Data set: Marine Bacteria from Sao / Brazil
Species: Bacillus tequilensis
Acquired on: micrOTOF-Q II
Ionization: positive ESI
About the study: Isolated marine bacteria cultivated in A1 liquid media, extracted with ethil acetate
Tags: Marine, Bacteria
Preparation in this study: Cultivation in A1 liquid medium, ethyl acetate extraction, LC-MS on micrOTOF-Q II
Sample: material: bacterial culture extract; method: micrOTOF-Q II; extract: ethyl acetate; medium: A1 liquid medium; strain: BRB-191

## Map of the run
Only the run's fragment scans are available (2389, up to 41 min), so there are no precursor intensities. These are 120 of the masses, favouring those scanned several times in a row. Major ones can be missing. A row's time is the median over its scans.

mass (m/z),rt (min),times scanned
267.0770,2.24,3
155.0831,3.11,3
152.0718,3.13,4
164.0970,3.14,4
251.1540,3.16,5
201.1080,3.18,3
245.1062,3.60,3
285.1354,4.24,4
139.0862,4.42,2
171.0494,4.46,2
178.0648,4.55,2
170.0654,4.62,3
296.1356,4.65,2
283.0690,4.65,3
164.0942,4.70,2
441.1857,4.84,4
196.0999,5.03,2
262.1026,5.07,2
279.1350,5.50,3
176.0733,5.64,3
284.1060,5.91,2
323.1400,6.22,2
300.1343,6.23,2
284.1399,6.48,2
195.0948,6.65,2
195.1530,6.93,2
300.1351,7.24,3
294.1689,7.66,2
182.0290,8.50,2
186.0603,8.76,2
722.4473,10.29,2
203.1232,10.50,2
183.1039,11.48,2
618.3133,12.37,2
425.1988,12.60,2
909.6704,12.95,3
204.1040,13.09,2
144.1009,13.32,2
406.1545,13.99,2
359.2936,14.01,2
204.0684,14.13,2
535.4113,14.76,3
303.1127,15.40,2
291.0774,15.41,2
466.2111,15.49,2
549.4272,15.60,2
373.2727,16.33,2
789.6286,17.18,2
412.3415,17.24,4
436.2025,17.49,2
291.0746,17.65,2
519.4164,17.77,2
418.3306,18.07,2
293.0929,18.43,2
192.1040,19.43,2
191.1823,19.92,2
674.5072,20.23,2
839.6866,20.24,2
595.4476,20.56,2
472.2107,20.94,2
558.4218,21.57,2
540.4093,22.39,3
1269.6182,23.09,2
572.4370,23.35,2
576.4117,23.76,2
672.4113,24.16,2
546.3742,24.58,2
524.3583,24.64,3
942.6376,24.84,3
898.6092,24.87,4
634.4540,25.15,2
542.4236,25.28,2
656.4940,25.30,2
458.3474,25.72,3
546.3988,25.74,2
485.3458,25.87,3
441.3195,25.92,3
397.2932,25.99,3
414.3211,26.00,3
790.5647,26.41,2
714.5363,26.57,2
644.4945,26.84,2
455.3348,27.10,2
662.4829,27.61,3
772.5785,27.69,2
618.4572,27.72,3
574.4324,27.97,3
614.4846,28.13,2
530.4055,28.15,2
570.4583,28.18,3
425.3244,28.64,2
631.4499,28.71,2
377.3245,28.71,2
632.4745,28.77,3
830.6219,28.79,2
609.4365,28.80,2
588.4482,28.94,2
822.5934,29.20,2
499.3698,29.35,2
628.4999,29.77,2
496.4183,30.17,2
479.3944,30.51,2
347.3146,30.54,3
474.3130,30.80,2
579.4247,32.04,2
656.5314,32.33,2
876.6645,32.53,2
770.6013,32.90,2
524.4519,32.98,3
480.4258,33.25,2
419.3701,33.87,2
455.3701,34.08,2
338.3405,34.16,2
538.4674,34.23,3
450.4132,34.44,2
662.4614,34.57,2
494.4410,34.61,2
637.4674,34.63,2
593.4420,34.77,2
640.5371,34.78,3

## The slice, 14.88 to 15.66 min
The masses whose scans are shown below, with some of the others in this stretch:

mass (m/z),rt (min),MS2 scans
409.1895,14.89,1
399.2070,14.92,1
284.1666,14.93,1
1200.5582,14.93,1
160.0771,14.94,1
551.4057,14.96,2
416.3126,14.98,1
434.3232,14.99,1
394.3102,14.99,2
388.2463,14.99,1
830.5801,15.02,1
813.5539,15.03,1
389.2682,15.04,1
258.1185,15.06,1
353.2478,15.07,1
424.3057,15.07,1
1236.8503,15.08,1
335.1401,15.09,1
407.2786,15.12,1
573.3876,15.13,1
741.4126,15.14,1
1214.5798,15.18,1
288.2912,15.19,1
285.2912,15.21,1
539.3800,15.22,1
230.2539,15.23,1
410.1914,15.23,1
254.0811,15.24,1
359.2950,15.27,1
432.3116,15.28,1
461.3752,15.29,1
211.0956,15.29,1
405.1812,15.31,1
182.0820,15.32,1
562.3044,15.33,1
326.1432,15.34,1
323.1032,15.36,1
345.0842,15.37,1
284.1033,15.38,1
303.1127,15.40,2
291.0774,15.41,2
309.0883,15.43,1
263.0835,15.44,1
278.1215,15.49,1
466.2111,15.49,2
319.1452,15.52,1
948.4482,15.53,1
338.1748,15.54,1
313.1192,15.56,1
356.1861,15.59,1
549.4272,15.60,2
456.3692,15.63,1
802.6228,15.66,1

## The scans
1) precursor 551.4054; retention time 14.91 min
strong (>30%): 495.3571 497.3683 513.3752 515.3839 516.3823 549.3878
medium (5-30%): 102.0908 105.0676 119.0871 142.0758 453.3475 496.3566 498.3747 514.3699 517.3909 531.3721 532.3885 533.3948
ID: Tentative composition C31H55N2O6+.
Peaks: 533.3948: C31H53N2O5+ (H2O lost); 515.3839: C31H51N2O4+ (2 H2O lost); 498.3747: C28H52NO6+ (C3H3N lost); 497.3683: C31H49N2O3+ (3 H2O lost); 496.3566: C28H50NO6+ (C3H5N lost); 453.3475: C29H45N2O2+; 105.0676: C8H9+; 102.0908: C5H12NO+
Ranked candidates for C31H54N2O6 [M+H]+: Murecholamide, CC(=O)N(O)CCCCCNC(=O)CCC(C)C1CCC2C3C(O)CC4CC(O)CCC4(C)C3CC(O)C12C: 0.19; other: 0.81

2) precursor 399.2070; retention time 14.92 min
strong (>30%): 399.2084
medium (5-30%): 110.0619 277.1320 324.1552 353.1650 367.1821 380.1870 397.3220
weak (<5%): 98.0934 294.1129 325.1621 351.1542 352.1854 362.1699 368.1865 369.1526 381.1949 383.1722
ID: Precursor loses H2O to 381.1949, C2H6O to 353.1650. Formula: undetermined. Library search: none.

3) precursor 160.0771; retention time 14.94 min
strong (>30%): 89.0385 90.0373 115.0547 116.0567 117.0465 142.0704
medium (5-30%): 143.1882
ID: Precursor loses CH3NO to 115.0547. By mass alone: 89.0385 C7H5+. Formula: undetermined. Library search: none.

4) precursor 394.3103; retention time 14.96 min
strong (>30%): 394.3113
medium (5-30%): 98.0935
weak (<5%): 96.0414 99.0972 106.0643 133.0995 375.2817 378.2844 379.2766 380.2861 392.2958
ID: Ion C27H40NO+, likely [M+H]+ of C27H39NO; structure open.

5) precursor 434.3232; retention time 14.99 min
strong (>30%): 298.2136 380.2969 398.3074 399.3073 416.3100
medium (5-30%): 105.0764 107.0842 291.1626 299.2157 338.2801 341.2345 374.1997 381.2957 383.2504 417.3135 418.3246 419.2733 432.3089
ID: Precursor loses H2O to 416.3100. Ranked ion formulas (unconfirmed): C26H44NO4+, score 0.73. If C26H44NO4+: assigned product ions: 416.3100 C26H42NO3+, 398.3074 C26H40NO2+, 381.2957 C23H41O4+, 380.2969 C26H38NO+, 107.0842 C8H11+. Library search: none.

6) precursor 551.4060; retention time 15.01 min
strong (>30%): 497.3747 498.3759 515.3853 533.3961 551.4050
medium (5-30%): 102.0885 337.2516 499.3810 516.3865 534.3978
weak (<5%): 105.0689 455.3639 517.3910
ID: Ion C31H55N2O6+, likely [M+H]+ of C31H54N2O6; structure open. Likely class: Steroids and steroid derivatives.
Peaks: 551.4050: precursor; 533.3961: C31H53N2O5+ (H2O lost); 515.3853: C31H51N2O4+ (2 H2O lost); 497.3747: C31H49N2O3+ (3 H2O lost); 455.3639: C29H47N2O2+
Ranked candidates for C31H54N2O6 [M+H]+: Murecholamide, CC(=O)N(O)CCCCCNC(=O)CCC(C)C1CCC2C3C(O)CC4CC(O)CCC4(C)C3CC(O)C12C: 0.49; other: 0.51

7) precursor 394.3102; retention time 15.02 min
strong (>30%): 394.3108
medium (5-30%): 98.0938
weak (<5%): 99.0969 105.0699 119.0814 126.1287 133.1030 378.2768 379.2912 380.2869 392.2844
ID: Ion C27H40NO+, likely [M+H]+ of C27H39NO; structure open.

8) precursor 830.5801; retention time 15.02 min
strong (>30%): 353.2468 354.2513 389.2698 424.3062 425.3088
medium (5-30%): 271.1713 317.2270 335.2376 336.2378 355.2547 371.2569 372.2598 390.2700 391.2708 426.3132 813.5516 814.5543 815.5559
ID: Tentatively 3-alpha-7-beta-12-keto, CC(CCC(=O)O)C1CCC2C3C(O)CC4CC(O)CCC4(C)C3CC(=O)C12C or a related isomer (C24H38O5, [2M+NH4]+). This ion alone may not settle the call.
Peaks: 813.5516: C48H77O10+ (NH3 lost); 425.3088: C21H45O8+; 424.3062: C24H42NO5+; 371.2569: C24H35O3+; 353.2468: C24H33O2+; 336.2378: C16H34NO6+; 317.2270: C24H29+

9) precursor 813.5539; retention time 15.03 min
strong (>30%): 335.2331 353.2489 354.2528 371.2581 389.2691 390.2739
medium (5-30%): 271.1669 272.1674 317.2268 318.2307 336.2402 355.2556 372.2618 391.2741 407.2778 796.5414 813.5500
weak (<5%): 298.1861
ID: Elutes with scan 8, and together they fit one molecule, C24H38O5, as [2M+NH4]+ there and [2M+H]+ here. That would make the ion C48H77O10+.
Peaks: 813.5500: precursor; 407.2778: C24H39O5+; 389.2691: C24H37O4+; 371.2581: C24H35O3+; 335.2331: C24H31O+; 317.2268: C24H29+; 271.1669: C18H23O2+

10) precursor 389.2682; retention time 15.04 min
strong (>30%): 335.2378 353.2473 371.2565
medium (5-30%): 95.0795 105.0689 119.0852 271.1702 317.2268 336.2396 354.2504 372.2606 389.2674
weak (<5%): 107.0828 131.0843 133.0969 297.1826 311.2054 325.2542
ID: Comes out with scan 8, and the two masses fit one molecule, C24H38O5, as [2M+NH4]+ there and [M+H-H2O]+ here. The ion is then C24H37O4+.
Peaks: 389.2674: precursor; 371.2565: C24H35O3+ (H2O lost); 353.2473: C24H33O2+ (2 H2O lost); 335.2378: C24H31O+ (3 H2O lost); 325.2542: C23H33O+ (CH2O2 + H2O lost); 317.2268: C24H29+; 271.1702: C18H23O2+; 119.0852: C9H11+; 105.0689: C8H9+

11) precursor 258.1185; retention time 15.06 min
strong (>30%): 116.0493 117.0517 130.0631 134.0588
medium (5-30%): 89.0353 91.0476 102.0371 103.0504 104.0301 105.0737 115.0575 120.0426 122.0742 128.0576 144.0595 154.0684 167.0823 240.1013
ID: By mass alone: 116.0493 C8H6N+. Formula: undetermined. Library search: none.

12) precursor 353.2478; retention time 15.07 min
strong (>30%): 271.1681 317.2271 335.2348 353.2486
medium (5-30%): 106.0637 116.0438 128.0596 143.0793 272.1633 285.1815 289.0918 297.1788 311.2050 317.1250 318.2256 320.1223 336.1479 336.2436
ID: Tentative composition C24H33O2+.
Peaks: 353.2486: precursor; 335.2348: C24H31O+ (H2O lost); 317.2271: C24H29+ (2 H2O lost); 285.1815: C19H25O2+ (C5H8 lost); 271.1681: C18H23O2+ (C6H10 lost)

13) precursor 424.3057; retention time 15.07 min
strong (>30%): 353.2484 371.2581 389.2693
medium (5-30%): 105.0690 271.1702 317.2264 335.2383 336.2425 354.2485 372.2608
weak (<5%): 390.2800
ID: Comes out with scan 8, and together they fit one molecule, C24H38O5, as [2M+NH4]+ there and [M+NH4]+ here. From this scan alone: [M+NH4]+ of C24H38O5; probably 7-Ketodeoxycholic acid, CC(CCC(=O)O)C1CCC2C3C(=O)CC4CC(O)CCC4(C)C3CC(O)C12C or a near isomer. Likely class: Steroids and steroid derivatives.
Peaks: 389.2693: C24H37O4+ (H2O + NH3 lost); 371.2581: C24H35O3+ (2 H2O + NH3 lost); 353.2484: C24H33O2+; 335.2383: C24H31O+; 105.0690: C8H9+
Ranked candidates for C24H38O5 [M+NH4]+: 7-Ketodeoxycholic acid, CC(CCC(=O)O)C1CCC2C3C(=O)CC4CC(O)CCC4(C)C3CC(O)C12C: 0.47; other: 0.53

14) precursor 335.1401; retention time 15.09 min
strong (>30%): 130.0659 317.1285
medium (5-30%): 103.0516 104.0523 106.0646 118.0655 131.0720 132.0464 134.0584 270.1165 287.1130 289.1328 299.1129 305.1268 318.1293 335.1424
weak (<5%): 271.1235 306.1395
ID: Precursor loses H2O to 317.1285, CH2O to 305.1268, CH2O2 to 289.1328. Ranked ion formulas (unconfirmed): C17H20FN2O4+, score 0.52. Top candidate: [M+H]+ of C17H19FN2O4. If C17H20FN2O4+: assigned product ions: 317.1285 C17H18FN2O3+, 305.1268 C16H18FN2O3+, 289.1328 C16H18FN2O2+, 271.1235 C16H16FN2O+, 134.0584 C8H8NO+, 132.0464 C5H7FNO2+. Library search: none.

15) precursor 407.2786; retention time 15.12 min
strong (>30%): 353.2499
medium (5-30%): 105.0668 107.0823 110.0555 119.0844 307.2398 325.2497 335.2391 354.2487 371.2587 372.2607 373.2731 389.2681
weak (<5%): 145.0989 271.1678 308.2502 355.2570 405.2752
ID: Elutes with scan 13, and the two masses fit one molecule, C24H38O5, as [M+NH4]+ there and [M+H]+ here. That would make the ion C24H39O5+.

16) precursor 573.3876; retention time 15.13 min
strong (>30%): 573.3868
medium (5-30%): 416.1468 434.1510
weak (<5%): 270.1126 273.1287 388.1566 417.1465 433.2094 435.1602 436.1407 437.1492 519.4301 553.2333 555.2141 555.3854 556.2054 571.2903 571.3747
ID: Tentative composition C31H54N2NaO6+. This ion alone may not settle the call.

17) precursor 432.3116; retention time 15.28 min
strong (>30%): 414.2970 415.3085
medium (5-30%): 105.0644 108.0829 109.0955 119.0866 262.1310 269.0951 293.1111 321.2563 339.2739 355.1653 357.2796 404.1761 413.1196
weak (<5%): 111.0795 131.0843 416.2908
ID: Ion formula C26H42NO4+; adduct and structure open.
Peaks: 414.2970: C26H40NO3+ (H2O lost); 357.2796: C24H37O2+ (C2H5NO2 lost); 321.2563: C24H33+; 131.0843: C10H11+; 119.0866: C9H11+; 111.0795: C7H11O+

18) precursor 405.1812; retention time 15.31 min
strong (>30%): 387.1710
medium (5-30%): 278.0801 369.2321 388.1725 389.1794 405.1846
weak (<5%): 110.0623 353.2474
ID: Precursor loses H2O to 387.1710. Ranked ion formulas (unconfirmed): C24H25N2O4+, score 0.82; C16H29N4O6S+, score 0.11. Top candidate: [M+H]+ of C24H24N2O4. If C24H25N2O4+: fragments: 387.1710 C24H23N2O3+, 278.0801 C17H12NO3+. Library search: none.

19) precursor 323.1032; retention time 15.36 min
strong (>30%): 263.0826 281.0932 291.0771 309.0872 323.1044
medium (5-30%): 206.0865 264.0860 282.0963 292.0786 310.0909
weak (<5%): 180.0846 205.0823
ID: [M+H]+ of C18H14N2O4; best candidate, uncertain: COC(=O)c1cc2c([nH]c3ccccc32)c(-c2ccc(CO)o2)n1.
Peaks: 323.1044: precursor; 309.0872: C17H13N2O4+ (CH2 lost); 291.0771: C17H11N2O3+ (CH4O lost); 281.0932: C16H13N2O3+ (C2H2O lost); 263.0826: C16H11N2O2+ (C2H4O2 lost)
Ranked candidates for C18H14N2O4 [M+H]+: COC(=O)c1cc2c([nH]c3ccccc32)c(-c2ccc(CO)o2)n1: 0.60; other: 0.40

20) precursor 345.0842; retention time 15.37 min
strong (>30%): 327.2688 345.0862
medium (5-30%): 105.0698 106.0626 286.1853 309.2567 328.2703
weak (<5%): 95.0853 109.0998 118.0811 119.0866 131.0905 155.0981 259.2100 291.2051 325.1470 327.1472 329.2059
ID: Appears at about the same time as scan 19, and together they fit one molecule, C18H14N2O4, as [M+H]+ there and [M+Na]+ here. The ion is then C18H14N2NaO4+.

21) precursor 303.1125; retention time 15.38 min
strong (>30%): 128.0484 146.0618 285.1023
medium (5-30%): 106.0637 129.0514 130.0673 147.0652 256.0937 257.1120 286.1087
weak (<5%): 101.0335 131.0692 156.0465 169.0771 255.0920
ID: Precursor loses H2O to 285.1023. Ranked ion formulas (unconfirmed): C11H19N4O4S+, score 0.13. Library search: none.

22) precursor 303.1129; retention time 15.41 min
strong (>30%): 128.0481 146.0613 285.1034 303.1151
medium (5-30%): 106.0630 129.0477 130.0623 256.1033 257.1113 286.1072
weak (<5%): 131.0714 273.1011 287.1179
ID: Ranked ion formulas (unconfirmed): C14H20N2NaO2S+, score 0.08. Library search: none.

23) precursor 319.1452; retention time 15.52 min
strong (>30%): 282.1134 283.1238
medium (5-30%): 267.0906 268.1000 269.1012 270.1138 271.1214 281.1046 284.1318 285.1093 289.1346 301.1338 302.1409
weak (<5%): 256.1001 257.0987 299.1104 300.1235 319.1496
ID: Precursor loses H2O to 301.1338, 2 H2O to 283.1238. Ranked ion formulas (unconfirmed): C20H19N2O2+, score 0.51; C17H20FN2O3+, score 0.47. Top candidate: [M+H]+ of C20H18N2O2. If C20H19N2O2+: fragment formulas: 301.1338 C20H17N2O+, 289.1346 C19H17N2O+, 283.1238 C20H15N2+, 271.1214 C19H15N2+, 267.0906 C19H11N2+. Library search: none.

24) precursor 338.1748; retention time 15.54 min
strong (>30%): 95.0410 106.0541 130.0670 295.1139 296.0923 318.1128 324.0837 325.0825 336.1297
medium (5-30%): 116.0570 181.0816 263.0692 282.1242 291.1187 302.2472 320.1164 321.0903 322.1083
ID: Tentative composition C21H24NO3+. This ion alone may not settle the call. Much of the strong signal is not assigned to this ion.

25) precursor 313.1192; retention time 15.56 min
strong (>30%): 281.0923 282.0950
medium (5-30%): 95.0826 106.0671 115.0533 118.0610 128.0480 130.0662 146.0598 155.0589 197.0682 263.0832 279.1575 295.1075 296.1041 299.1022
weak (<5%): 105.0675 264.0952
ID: Precursor loses H2O to 295.1075, CH4O to 281.0923. Formula: undetermined. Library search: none.

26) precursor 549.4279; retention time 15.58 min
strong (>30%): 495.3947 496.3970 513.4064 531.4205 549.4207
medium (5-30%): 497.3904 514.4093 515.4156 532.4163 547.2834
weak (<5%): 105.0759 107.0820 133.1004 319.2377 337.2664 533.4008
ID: Precursor loses 2 H2O to 513.4064, 3 H2O to 495.3947. Ranked ion formulas (unconfirmed): C32H57N2O5+, score 0.82. Top candidate: [M+H]+ of C32H56N2O5. If C32H57N2O5+: fragment formulas: 513.4064 C32H53N2O3+, 497.3904 C28H53N2O5+, 495.3947 C32H51N2O2+, 319.2377 C19H31N2O2+. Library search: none. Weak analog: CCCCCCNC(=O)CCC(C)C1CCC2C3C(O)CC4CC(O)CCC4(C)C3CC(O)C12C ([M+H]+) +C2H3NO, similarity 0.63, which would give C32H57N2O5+.

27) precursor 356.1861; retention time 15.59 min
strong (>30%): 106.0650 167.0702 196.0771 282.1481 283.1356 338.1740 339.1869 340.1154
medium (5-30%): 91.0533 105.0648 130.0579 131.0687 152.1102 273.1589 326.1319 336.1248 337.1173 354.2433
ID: Tentative composition C21H26NO4+. Much of the strong signal is not assigned to this ion.

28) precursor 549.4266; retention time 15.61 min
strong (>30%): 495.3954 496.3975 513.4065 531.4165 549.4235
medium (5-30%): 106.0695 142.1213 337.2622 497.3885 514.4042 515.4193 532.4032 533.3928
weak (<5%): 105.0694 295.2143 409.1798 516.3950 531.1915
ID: Ion C32H57N2O5+; neutral C32H56N2O5, RDBE 6; structure open.
Peaks: 549.4235: precursor; 533.3928: C31H53N2O5+ (CH4 lost); 531.4165: C32H55N2O4+ (H2O lost); 513.4065: C32H53N2O3+ (2 H2O lost); 497.3885: C28H53N2O5+ (C4H4 lost); 495.3954: C32H51N2O2+ (3 H2O lost); 142.1213: C8H16NO+; 105.0694: C8H9+

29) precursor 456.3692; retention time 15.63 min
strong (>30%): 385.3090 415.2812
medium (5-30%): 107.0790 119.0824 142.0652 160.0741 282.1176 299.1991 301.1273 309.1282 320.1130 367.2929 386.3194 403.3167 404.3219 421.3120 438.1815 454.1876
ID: Tentative composition C26H50NO5+. Likely class: Steroids and steroid derivatives.
Peaks: 403.3167: C26H43O3+ (2 H2O + NH3 lost); 385.3090: C26H41O2+; 160.0741: C10H10NO+
Ranked candidates for C26H46O5 [M+NH4]+: CC(O)C(O)CCC(C)C1CCC2C3C(O)CC4CC(O)CCC4(C)C3CC(O)C12C: 0.38; CC(CCC(O)CCO)C1CCC2C3C(O)CC4CC(O)CCC4(C)C3CC(O)C12C: 0.10; other: 0.52

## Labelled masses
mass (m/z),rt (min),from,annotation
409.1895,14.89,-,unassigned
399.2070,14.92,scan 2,unassigned
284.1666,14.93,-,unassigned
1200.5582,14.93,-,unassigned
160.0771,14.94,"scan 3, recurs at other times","unassigned (perhaps background, or a peak's tail)"
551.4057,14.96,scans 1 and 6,probably C31H54N2O6 [M+H]+
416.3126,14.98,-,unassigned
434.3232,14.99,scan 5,unassigned
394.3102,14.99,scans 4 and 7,probably C27H39NO [M+H]+
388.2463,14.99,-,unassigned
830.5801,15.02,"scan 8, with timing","tentatively 3-alpha-7-beta-12-keto or an isomer, C24H38O5 [2M+NH4]+, though it may just be [2M+NH4]+ of the molecule that gives 424.3057 (likely 7-Ketodeoxycholic acid or an isomer)"
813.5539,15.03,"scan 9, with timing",probably [2M+H]+ of the molecule that gives 424.3057 (likely 7-Ketodeoxycholic acid or an isomer)
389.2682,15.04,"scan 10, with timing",probably [M+H-H2O]+ of the molecule that gives 424.3057 (likely 7-Ketodeoxycholic acid or an isomer)
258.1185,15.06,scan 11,unassigned
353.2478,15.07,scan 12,tentatively C24H33O2+
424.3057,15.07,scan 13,"likely 7-Ketodeoxycholic acid or an isomer, C24H38O5 [M+NH4]+"
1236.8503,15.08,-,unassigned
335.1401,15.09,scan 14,unassigned
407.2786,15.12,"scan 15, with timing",probably [M+H]+ of the molecule that gives 424.3057 (likely 7-Ketodeoxycholic acid or an isomer)
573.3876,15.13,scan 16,tentatively C31H54N2NaO6+
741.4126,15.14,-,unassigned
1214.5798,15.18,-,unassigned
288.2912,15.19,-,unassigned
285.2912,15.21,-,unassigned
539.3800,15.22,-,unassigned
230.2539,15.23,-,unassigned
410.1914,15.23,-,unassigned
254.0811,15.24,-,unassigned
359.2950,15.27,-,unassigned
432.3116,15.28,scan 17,C26H42NO4+
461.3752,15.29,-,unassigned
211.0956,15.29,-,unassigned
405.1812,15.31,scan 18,unassigned
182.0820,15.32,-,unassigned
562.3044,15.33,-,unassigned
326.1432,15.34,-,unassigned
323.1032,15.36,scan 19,"tentatively COC(=O)c1cc2c([nH]c3ccccc32)c(-c2ccc(CO)o2)n1, C18H14N2O4 [M+H]+"
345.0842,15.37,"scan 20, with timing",probably [M+Na]+ of the molecule that gives 323.1032 (C18H14N2O4)
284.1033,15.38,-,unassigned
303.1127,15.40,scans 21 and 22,unassigned
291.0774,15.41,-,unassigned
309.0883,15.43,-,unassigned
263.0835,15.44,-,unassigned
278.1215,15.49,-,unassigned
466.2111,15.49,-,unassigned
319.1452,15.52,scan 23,unassigned
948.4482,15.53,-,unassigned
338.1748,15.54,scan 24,tentatively C21H24NO3+ (the spectrum may be mixed)
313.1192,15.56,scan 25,unassigned
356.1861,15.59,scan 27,tentatively C21H26NO4+ (the spectrum may be mixed)
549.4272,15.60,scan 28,C32H57N2O5+
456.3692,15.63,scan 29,tentatively C26H50NO5+
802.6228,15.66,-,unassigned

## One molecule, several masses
- At 15.07 min, 4 masses probably come from one molecule, likely 7-Ketodeoxycholic acid or an isomer (C24H38O5): 424.3057 [M+NH4]+, 407.2786 [M+H]+, 389.2682 [M+H-H2O]+ and 813.5539 [2M+H]+.
- At 15.36 min, 2 masses probably come from one molecule, tentatively COC(=O)c1cc2c([nH]c3ccccc32)c(-c2ccc(CO)o2)n1 (C18H14N2O4): 323.1032 [M+H]+ and 345.0842 [M+Na]+.